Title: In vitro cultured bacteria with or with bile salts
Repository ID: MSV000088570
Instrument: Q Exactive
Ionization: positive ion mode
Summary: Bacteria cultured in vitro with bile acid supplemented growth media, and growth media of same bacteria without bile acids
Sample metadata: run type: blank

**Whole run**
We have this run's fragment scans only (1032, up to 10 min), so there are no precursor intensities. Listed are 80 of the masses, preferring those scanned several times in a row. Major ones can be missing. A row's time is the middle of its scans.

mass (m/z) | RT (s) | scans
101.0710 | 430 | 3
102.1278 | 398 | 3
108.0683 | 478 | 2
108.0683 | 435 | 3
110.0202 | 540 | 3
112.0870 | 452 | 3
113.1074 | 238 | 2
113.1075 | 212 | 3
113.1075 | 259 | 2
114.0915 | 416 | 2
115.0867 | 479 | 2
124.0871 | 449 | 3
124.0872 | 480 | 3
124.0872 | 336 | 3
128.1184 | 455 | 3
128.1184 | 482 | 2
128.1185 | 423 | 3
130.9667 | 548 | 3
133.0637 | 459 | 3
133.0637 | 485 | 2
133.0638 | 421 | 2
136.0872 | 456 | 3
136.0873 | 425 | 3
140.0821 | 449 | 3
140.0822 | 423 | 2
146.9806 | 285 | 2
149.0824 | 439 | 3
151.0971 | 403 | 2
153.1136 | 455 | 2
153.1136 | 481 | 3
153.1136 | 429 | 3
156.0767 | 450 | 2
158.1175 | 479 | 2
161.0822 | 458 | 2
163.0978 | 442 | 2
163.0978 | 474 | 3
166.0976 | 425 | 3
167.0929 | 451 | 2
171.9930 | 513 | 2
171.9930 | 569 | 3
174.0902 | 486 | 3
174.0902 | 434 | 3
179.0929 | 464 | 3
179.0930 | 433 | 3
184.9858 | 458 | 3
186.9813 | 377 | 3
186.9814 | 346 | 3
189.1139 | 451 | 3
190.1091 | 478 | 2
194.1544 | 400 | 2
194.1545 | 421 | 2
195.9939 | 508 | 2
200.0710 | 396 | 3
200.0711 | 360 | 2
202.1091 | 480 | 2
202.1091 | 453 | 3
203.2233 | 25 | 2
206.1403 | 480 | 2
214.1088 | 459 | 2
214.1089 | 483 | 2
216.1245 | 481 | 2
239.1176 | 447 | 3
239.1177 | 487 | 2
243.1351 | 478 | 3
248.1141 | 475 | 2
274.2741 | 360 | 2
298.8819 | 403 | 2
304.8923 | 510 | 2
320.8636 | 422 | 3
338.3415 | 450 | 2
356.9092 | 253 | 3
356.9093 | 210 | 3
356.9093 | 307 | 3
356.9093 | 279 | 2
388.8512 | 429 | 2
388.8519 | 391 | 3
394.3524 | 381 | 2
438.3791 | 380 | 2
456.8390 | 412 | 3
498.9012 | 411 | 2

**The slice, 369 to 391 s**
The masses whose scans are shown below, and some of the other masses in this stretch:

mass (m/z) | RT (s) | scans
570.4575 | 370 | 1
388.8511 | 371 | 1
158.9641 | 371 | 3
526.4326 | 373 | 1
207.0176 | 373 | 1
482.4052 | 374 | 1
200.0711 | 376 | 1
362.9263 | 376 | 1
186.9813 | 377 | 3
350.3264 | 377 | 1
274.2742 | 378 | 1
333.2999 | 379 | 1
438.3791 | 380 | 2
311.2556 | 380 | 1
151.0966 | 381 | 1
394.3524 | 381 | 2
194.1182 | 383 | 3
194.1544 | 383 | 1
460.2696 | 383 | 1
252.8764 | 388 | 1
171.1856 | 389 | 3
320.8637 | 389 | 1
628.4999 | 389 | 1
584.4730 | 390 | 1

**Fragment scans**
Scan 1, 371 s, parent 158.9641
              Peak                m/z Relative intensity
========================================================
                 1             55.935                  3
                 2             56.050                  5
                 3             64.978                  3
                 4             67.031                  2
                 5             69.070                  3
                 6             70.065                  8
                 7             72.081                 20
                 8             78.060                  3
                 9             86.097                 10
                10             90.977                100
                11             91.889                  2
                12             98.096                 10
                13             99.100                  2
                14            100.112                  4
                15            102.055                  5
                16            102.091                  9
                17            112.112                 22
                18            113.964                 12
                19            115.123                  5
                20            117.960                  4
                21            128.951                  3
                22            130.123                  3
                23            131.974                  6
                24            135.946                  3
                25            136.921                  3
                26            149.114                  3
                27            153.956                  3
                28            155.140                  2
Reads as salt cluster ion. A better scan would help confirm this.

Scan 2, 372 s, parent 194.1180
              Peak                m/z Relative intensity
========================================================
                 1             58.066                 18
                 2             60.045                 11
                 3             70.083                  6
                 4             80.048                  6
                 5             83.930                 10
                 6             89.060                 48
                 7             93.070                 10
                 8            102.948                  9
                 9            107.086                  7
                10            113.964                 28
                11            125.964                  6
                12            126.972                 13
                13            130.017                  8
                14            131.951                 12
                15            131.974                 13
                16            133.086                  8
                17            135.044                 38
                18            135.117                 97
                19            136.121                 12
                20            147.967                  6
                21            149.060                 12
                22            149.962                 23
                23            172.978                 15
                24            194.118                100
Ion formula probably C11H16NO2+.
Fragment ions: 194.118 = precursor | 149.060 = C9H9O2+ | 135.117 = C10H15+ | 135.044 = C8H7O2+ | 107.086 = C8H11+ | 93.070 = C7H9+ | 60.045 = C2H6NO+ | 58.066 = C3H8N+

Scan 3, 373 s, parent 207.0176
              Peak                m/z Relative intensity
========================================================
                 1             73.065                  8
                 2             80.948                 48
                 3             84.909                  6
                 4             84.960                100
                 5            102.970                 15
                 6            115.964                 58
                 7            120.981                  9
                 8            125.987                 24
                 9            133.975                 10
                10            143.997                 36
Reads as inorganic or metal-containing ion.

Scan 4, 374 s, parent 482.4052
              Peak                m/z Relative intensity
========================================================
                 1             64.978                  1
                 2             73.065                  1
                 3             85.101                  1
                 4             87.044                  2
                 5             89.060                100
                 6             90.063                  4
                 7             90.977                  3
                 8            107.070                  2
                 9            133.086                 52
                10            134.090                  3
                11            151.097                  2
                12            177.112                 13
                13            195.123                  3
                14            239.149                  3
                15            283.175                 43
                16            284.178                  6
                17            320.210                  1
Ion C25H56NO7+, likely [M+NH4]+ of C25H52O7; structure open. Likely class: Organooxygen compounds.
Fragment ions: 283.175 = C12H27O7+
Chance of each structure for C25H52O7 [M+NH4]+: CCCCCCCCCCCCCOCCOCCOCCOCCOCCOCCO: 27% | CCCCCCCCCCCC(C)OCCOCCOCCOCCOCCOCCO (in silico): 8% | other: 65%

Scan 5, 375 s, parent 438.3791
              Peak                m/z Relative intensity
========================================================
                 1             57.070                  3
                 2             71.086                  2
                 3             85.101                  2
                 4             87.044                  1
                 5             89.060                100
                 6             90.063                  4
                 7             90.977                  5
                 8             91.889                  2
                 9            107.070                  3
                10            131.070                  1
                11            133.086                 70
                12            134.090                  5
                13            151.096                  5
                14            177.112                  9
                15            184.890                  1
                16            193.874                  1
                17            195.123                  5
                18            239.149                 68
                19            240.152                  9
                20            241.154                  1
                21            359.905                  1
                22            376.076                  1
Ion C23H52NO6+, likely [M+NH4]+ of C23H48O6; structure open. Likely class: Organooxygen compounds.
Fragment ions: 239.149 = C10H23O6+ | 195.123 = C8H19O5+ | 151.096 = C6H15O4+
Chance of each structure for C23H48O6 [M+NH4]+: 2-[2-[2-[2-(2-tridecoxyethoxy)ethoxy]ethoxy]ethoxy]ethanol, CCCCCCCCCCCCCOCCOCCOCCOCCOCCO: 20% | CCCCCCCCCCCC(C)OCCOCCOCCOCCOCCO (in silico): 11% | other: 69%

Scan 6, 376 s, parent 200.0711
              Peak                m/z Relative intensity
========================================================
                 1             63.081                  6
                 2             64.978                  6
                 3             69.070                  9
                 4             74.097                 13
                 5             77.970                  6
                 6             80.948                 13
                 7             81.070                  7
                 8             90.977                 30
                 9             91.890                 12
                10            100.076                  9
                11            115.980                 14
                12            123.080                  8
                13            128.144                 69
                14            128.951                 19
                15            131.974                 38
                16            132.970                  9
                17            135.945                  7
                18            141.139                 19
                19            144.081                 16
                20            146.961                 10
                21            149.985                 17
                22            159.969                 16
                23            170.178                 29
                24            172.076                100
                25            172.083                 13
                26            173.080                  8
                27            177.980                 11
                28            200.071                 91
Ion formula probably C12H10NO2+. This spectrum alone may not be enough to confirm it. Some main peaks are unassigned, so the spectrum may be mixed.

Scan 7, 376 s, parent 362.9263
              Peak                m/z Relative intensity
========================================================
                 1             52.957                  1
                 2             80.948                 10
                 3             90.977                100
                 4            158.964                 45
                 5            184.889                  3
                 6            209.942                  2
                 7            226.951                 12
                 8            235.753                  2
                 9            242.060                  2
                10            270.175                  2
Reads as salt cluster ion.

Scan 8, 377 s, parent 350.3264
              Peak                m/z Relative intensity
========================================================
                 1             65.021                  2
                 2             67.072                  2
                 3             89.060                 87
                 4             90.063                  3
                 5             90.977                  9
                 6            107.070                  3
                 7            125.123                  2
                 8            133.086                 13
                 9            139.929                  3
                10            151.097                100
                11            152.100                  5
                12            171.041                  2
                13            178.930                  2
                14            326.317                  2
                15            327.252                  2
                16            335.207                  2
[M+NH4]+ of C19H40O4; a weak lead is 2-[2-(2-tridecoxyethoxy)ethoxy]ethanol, CCCCCCCCCCCCCOCCOCCOCCO or something close to it. Likely class: Organooxygen compounds.
Fragment ions: 151.097 = C6H15O4+

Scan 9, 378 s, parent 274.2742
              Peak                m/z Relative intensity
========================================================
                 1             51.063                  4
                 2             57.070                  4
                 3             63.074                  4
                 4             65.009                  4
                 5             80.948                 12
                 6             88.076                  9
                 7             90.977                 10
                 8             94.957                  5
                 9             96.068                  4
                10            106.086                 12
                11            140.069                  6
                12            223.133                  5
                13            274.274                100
Ion formula probably C16H36NO2+.

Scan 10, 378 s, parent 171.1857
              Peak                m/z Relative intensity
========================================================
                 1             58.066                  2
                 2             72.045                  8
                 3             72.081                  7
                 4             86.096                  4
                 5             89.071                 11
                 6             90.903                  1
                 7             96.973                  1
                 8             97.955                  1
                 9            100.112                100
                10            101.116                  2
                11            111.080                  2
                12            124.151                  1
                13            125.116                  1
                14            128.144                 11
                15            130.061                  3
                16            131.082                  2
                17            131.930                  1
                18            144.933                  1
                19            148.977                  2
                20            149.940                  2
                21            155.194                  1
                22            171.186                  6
Ion C10H23N2+, likely [M+H]+ of C10H22N2; structure open.
Fragment ions: 171.186 = precursor | 128.144 = C8H18N+ | 100.112 = C6H14N+ | 72.081 = C4H10N+

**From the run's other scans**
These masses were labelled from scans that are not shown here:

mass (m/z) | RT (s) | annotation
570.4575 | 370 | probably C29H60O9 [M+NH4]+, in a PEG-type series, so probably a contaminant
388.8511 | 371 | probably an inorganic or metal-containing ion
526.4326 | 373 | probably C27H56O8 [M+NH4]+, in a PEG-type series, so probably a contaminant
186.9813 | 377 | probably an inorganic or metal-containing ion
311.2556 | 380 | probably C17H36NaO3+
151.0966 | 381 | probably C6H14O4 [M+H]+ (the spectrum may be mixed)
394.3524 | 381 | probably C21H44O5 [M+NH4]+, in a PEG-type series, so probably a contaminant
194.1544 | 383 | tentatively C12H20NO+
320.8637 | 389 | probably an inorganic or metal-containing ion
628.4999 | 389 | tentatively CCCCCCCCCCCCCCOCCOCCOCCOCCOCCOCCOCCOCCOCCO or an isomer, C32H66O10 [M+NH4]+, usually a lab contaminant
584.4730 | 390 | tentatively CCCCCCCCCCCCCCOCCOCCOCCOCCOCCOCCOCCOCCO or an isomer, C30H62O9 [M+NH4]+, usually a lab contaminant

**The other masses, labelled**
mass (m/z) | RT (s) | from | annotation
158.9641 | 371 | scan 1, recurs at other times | probably a salt cluster ion (perhaps background, or a peak's tail)
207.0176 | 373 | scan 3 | probably an inorganic or metal-containing ion
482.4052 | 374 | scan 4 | probably C25H52O7 [M+NH4]+, in a PEG-type series, so probably a contaminant
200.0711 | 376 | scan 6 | tentatively C12H10NO2+ (the spectrum may be mixed)
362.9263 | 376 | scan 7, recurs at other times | probably a salt cluster ion (perhaps background, or a peak's tail)
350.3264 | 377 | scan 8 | tentatively 2-[2-(2-tridecoxyethoxy)ethoxy]ethanol or an isomer, C19H40O4 [M+NH4]+, usually a lab contaminant
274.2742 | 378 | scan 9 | tentatively C16H36NO2+
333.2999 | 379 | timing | probably [M+H]+ of the molecule that gives 350.3264 (tentatively 2-[2-(2-tridecoxyethoxy)ethoxy]ethanol or an isomer), usually a lab contaminant
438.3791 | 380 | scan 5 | probably C23H48O6 [M+NH4]+, in a PEG-type series, so probably a contaminant
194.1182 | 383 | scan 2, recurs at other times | tentatively C11H16NO2+ (perhaps background, or a peak's tail)
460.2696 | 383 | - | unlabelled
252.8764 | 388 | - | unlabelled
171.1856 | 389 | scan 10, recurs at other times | probably C10H22N2 [M+H]+ (perhaps background, or a peak's tail)

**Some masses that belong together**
- At 377 s, 2 masses probably come from one molecule, tentatively 2-[2-(2-tridecoxyethoxy)ethoxy]ethanol or an isomer (C19H40O4), usually a lab contaminant: 350.3264 [M+NH4]+ and 333.2999 [M+H]+.